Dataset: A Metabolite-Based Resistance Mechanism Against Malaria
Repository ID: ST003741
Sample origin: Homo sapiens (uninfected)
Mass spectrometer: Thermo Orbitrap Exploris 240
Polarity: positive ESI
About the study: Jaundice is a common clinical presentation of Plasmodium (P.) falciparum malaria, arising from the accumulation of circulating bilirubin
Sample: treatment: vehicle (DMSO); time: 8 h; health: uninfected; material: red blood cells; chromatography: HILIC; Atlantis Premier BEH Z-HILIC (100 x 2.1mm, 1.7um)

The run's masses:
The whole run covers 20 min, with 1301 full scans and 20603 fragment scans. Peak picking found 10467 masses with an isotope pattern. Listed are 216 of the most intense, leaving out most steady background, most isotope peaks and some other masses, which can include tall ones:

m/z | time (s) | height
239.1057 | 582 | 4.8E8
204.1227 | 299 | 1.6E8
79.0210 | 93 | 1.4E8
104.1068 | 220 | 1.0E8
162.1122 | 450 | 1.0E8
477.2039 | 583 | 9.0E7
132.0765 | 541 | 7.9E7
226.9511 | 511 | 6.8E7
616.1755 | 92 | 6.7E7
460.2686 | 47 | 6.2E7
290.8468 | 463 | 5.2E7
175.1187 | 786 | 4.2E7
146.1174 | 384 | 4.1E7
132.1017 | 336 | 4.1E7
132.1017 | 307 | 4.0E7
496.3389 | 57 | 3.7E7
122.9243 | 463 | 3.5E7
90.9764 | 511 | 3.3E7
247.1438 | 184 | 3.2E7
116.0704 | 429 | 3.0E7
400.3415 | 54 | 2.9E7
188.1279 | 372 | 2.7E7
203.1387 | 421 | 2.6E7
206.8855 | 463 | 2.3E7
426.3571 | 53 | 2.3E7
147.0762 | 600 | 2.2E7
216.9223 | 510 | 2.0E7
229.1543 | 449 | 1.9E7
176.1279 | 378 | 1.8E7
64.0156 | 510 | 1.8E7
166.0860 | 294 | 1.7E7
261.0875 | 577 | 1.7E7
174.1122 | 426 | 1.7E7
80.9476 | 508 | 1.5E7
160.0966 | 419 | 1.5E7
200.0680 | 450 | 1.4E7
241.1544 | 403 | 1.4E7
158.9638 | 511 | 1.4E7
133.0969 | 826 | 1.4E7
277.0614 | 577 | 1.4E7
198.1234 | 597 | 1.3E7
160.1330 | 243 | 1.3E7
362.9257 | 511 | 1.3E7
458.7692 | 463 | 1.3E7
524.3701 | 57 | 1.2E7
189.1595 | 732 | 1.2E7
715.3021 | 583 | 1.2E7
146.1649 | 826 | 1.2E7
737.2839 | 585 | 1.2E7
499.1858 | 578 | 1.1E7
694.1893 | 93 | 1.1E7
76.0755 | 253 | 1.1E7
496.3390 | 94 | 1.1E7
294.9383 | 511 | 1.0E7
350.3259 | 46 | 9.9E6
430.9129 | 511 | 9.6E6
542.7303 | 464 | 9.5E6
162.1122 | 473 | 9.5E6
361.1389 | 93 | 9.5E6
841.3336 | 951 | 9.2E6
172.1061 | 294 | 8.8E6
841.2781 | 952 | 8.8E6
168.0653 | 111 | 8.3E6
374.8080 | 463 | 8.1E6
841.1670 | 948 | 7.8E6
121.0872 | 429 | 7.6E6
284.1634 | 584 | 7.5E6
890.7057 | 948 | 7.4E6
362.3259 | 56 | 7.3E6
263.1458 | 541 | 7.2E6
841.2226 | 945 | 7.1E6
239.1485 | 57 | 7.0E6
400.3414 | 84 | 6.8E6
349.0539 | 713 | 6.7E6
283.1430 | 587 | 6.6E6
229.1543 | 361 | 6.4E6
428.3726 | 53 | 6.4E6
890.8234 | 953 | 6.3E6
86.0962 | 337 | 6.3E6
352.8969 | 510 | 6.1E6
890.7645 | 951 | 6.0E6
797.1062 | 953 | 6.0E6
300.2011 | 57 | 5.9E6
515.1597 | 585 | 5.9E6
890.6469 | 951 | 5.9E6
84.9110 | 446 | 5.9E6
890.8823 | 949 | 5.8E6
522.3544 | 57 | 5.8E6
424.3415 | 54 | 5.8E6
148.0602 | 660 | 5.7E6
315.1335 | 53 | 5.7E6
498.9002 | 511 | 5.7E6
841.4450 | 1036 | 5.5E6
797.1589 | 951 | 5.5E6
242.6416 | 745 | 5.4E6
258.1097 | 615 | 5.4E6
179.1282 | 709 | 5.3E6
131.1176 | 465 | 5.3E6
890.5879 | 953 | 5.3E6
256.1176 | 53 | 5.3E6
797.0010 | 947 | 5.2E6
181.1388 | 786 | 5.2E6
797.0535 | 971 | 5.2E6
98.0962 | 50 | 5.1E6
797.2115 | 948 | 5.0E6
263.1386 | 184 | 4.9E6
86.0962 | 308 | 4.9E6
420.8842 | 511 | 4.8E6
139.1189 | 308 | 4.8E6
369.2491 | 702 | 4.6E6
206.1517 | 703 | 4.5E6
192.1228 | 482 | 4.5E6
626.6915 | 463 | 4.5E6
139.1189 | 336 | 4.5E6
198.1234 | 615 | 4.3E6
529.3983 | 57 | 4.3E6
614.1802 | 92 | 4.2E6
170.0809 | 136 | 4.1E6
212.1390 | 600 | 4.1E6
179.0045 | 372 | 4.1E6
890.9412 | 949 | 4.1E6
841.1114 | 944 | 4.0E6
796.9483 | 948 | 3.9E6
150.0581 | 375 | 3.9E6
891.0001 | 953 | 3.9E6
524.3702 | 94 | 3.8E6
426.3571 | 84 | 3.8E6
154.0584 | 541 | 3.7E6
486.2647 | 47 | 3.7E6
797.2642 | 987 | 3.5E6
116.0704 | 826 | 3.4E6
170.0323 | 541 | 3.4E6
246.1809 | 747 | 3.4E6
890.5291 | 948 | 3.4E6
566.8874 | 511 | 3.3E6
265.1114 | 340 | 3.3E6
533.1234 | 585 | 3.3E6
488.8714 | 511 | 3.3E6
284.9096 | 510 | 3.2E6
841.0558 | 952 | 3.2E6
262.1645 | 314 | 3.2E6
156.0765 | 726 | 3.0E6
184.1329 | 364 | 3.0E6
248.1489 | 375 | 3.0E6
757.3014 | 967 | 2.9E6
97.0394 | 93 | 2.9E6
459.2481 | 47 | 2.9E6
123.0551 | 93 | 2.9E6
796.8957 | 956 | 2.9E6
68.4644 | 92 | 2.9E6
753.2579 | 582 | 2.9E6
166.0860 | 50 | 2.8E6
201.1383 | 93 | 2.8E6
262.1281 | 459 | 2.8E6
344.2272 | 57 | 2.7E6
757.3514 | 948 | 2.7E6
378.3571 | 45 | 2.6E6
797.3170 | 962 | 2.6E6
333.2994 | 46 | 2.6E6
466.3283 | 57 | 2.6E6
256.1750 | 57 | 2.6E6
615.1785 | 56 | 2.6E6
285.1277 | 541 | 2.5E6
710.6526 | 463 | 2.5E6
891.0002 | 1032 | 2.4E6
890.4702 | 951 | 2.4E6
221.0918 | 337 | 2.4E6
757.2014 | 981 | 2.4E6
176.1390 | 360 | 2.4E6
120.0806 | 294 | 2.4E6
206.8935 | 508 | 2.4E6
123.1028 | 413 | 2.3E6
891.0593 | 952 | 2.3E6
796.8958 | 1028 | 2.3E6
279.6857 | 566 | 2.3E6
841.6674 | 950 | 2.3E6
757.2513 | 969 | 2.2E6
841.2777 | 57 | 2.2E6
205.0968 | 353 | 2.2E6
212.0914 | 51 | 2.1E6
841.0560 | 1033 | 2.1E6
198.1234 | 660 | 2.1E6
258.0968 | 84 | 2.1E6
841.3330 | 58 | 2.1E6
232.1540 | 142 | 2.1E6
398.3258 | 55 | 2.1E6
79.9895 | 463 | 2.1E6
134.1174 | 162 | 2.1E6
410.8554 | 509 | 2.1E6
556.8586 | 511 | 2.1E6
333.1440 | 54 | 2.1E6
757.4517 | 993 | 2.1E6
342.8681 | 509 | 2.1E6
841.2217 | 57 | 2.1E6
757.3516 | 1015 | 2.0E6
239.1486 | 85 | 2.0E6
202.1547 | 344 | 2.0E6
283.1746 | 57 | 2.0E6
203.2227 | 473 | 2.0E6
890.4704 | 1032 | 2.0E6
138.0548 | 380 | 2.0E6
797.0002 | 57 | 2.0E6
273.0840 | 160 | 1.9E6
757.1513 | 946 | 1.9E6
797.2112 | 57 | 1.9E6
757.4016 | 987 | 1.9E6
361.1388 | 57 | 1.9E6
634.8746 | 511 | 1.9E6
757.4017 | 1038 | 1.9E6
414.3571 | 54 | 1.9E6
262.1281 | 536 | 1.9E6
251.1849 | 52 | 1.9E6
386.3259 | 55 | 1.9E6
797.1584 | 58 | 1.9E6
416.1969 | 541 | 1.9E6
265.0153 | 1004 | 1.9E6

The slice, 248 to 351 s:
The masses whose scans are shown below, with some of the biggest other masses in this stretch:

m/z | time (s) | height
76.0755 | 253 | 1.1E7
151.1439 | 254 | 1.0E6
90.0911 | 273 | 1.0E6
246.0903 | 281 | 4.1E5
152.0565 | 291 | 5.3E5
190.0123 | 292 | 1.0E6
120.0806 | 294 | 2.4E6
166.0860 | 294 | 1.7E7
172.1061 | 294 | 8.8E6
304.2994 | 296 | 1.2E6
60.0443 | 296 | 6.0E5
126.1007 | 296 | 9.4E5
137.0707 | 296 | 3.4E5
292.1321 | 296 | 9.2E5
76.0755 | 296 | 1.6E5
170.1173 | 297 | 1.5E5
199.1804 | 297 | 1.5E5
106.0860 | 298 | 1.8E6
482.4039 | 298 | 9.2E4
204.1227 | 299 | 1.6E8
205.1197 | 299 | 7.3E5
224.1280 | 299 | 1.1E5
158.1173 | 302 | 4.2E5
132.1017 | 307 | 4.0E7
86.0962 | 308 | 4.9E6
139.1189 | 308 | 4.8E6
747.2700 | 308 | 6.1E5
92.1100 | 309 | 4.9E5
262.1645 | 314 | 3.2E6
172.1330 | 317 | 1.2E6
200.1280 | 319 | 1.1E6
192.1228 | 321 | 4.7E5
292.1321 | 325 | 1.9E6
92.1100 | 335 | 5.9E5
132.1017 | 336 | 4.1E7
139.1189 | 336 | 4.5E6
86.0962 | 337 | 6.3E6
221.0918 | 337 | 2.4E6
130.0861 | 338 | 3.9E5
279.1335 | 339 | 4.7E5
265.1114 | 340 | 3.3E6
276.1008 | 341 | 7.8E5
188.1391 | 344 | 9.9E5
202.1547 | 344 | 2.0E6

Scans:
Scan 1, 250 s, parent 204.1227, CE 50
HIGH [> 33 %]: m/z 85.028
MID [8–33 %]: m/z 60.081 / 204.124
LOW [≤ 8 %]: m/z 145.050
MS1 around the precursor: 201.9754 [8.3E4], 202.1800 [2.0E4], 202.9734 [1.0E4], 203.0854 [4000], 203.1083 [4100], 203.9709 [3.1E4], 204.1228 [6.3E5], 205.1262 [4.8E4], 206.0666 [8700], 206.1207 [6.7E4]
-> Composition C9H18NO4+; not identified further. Class: Carboxylic acids and derivatives.

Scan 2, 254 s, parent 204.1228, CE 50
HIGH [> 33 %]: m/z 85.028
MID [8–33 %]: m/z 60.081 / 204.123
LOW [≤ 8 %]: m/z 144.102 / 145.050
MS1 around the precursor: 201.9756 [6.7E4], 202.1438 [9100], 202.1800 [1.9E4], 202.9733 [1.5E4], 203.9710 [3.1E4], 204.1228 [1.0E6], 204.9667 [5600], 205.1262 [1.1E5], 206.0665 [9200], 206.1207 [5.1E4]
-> Peaks explained: 145.050 C6H9O4+, 144.102 C7H14NO2+, 85.028 C4H5O2+, 60.081 C3H10N+. [M+H]+, C9H17NO4, CC(=O)OC(CC(=O)[O-])C[N+](C)(C)C, Acetylcarnitine [level 2]

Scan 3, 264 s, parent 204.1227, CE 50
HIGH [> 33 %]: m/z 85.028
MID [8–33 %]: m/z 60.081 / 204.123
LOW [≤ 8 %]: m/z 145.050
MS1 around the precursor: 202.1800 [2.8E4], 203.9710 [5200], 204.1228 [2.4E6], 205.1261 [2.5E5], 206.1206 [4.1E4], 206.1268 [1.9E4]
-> Assigned ions: 145.050 C6H9O4+, 85.028 C4H5O2+, 60.081 C3H10N+. Level 2: Acetylcarnitine | C9H17NO4 | [M+H]+ | CC(=O)OC(CC(=O)[O-])C[N+](C)(C)C Shorthand CAR 2:0. Compound class: Lipids and lipid-like molecules > Fatty Acyls.

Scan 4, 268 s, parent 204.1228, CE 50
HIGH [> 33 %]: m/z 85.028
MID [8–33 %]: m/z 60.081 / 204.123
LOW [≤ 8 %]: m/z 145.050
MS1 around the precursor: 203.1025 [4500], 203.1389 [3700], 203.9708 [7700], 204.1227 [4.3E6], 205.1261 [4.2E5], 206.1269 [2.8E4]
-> Peaks explained: 145.050 C6H9O4+, 85.028 C4H5O2+, 60.081 C3H10N+. Composition C9H18NO4+; not identified further. Class: Carboxylic acids and derivatives.

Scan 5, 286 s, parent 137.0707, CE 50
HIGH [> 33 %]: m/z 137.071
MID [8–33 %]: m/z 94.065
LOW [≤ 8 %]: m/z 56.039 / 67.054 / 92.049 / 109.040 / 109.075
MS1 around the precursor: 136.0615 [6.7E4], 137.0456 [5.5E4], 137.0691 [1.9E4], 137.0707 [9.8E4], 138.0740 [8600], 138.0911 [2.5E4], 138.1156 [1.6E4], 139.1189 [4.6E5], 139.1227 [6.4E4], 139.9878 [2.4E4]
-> Assigned ions: 109.040 C5H5N2O+, 94.065 C6H8N+, 92.049 C6H6N+, 67.054 C5H7+. Composition C7H9N2O+; not identified further.

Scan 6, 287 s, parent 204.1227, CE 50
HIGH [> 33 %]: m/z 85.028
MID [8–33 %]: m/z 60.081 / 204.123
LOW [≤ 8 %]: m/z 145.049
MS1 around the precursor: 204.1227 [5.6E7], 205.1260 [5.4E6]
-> Assigned product ions: 85.028 C4H5O2+, 60.081 C3H10N+. Composition C9H18NO4+; not identified further. Class: Carboxylic acids and derivatives.

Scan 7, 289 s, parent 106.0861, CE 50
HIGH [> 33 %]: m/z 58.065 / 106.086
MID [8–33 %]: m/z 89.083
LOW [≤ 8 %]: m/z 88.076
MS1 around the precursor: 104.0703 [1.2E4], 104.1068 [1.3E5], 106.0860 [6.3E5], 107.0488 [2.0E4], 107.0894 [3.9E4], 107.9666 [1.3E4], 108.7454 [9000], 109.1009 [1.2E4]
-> Peaks explained: 88.076 C4H10NO+, 58.065 C3H8N+. Ion C4H12NO2+, likely [M+H]+ of C4H11NO2; structure open.
Possible structures for C4H11NO2 [M+H]+ (probability): 2-hydroxy-N,N-dimethylethanamine oxide, C[N+](C)([O-])CCO: 49%; not listed: 51%

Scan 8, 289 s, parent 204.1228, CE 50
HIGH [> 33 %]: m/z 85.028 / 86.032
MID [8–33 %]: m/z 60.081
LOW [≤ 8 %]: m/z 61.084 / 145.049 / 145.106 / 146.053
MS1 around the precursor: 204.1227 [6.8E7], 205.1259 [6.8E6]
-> Composition C9H18NO4+; not identified further. Class: Fatty Acyls.

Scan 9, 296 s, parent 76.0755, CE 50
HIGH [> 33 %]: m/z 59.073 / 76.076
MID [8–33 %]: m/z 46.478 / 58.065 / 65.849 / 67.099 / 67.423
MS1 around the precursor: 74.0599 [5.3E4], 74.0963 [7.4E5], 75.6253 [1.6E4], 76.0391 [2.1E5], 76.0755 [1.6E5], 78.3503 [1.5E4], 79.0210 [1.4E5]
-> Mass differences fit H2O to 58.065. Ion C3H10NO+, likely [M+H]+ of C3H9NO; structure open. The spectrum may be mixed.
Possible structures (probability): Trimethylamine N-oxide, C[N+](C)(C)[O-] as [M+H]+: 37%; N-methylethanamine oxide, CC[NH+](C)[O-] as [M+H]+: 5%; Hydroxytrimethylaminium, C[N+](C)(C)O as [M]+: 5%; not listed: 53%

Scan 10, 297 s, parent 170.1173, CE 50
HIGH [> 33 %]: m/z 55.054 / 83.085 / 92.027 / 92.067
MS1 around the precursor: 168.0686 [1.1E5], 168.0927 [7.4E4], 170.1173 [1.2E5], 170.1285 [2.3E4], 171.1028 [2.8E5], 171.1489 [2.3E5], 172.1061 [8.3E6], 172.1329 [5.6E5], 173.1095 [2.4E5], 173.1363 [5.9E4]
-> Peaks explained: 83.085 C6H11+, 55.054 C4H7+. Composition C9H16NO2+; not identified further.

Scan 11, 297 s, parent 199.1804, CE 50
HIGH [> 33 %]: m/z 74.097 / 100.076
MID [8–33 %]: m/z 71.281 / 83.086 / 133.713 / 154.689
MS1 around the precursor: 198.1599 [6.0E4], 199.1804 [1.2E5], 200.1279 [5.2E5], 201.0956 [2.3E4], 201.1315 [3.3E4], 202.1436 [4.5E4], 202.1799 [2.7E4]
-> Assigned product ions: 100.076 C5H10NO+, 83.086 C6H11+, 74.097 C4H12N+. Ion C11H23N2O+, likely [M+H]+ of C11H22N2O; structure open. Class: Organic carbonic acids and derivatives.
Possible structures for C11H22N2O [M+H]+ (probability): 3-cyclohexyl-1,1-diethylurea, CCN(CC)C(=O)NC1CCCCC1: 20%; not listed: 80%

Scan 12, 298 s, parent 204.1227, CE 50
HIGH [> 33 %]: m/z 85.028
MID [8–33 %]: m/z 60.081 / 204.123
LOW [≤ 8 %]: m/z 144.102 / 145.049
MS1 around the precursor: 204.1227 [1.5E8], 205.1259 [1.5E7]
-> Composition C9H18NO4+; not identified further. Class: Carboxylic acids and derivatives.

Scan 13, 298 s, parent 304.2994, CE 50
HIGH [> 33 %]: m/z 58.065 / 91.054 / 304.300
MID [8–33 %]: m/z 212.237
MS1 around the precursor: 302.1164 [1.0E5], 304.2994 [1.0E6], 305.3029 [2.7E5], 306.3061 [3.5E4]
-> Fragments: 212.237 C14H30N+, 91.054 C7H7+, 58.065 C3H8N+. [M]+ of C21H38N: Benzododecinium, CCCCCCCCCCCC[N+](C)(C)Cc1ccccc1, or an isomer much like it. Class: Benzene and substituted derivatives.

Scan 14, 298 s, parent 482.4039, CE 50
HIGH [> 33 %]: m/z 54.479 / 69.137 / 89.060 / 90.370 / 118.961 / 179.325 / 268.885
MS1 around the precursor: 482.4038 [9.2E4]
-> Ion formula probably C25H56NO7+. A better scan would help confirm this. Much of the strong signal is not assigned to this ion.

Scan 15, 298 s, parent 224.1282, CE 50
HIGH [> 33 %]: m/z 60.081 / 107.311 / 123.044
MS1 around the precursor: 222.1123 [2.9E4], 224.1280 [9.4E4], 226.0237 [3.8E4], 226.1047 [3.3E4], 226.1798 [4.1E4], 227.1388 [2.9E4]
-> Composition C12H18NO3+; not identified further.

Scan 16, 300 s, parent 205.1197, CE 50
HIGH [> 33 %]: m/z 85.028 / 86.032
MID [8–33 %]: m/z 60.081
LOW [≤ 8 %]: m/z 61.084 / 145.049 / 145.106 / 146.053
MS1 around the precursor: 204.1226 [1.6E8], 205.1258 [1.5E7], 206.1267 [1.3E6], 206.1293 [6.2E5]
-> Fragments with one fitting formula: 85.028 C4H5O2+, 60.081 C3H10N+. Formula: undetermined. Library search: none. The spectrum may be mixed.

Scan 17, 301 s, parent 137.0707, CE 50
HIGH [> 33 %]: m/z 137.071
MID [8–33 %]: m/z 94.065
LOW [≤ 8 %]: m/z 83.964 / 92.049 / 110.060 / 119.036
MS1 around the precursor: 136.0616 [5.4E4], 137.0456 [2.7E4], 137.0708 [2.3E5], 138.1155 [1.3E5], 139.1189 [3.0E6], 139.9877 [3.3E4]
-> Assigned ions: 110.060 C6H8NO+, 94.065 C6H8N+, 92.049 C6H6N+. Composition C7H9N2O+; not identified further.

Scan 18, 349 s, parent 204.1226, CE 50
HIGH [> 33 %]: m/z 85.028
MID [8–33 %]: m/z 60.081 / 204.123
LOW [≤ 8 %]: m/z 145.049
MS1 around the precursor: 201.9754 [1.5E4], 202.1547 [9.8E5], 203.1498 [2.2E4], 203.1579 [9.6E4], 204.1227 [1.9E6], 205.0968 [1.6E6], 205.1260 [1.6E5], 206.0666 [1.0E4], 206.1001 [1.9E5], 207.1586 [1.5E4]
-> Peaks explained: 145.049 C6H9O4+, 85.028 C4H5O2+, 60.081 C3H10N+. Composition C9H18NO4+; not identified further. Class: Carboxylic acids and derivatives.

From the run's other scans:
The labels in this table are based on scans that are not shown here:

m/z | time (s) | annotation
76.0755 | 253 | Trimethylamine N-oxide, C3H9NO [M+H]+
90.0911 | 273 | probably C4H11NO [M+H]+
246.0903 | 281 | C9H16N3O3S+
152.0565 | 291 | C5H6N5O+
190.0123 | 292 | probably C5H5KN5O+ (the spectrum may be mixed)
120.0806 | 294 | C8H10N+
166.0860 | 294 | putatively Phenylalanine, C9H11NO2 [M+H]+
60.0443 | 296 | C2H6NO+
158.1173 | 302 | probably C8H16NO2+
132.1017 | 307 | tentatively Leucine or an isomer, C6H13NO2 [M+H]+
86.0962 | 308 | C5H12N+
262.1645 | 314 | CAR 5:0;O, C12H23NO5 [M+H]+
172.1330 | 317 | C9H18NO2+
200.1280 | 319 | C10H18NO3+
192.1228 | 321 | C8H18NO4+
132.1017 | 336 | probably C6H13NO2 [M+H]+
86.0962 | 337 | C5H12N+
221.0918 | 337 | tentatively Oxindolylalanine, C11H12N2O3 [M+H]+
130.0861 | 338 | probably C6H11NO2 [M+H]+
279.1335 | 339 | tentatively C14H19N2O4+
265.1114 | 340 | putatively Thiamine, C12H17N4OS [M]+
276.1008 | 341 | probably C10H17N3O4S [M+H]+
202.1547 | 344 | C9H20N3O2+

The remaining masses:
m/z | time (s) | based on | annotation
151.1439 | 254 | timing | probably [2M+H]+ of the molecule that gives 76.0755 (Trimethylamine N-oxide)
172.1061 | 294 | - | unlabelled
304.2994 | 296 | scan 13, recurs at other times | Benzododecinium or an isomer, C21H38N [M]+, usually a lab contaminant (perhaps background, or a peak's tail)
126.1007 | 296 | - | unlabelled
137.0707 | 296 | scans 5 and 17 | C7H9N2O+
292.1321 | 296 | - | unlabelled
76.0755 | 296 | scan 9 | probably C3H9NO [M+H]+ (the spectrum may be mixed)
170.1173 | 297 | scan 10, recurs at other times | C9H16NO2+ (perhaps background, or a peak's tail)
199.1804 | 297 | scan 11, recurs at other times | probably C11H22N2O [M+H]+ (perhaps background, or a peak's tail)
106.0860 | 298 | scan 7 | probably C4H11NO2 [M+H]+
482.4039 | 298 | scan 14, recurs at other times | tentatively C25H56NO7+ (the spectrum may be mixed) (perhaps background, or a peak's tail)
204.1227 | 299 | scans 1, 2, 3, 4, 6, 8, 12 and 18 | putatively Acetylcarnitine, C9H17NO4 [M+H]+
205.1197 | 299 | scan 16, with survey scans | probably an isotope peak of 204.1227
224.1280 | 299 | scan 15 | C12H18NO3+
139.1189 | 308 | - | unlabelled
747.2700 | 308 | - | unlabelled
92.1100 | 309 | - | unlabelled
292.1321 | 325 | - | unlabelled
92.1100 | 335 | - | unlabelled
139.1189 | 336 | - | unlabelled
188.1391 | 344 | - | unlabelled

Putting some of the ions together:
- At 253 s, 2 masses probably come from one molecule, Trimethylamine N-oxide (C3H9NO): 76.0755 [M+H]+ and 151.1439 [2M+H]+.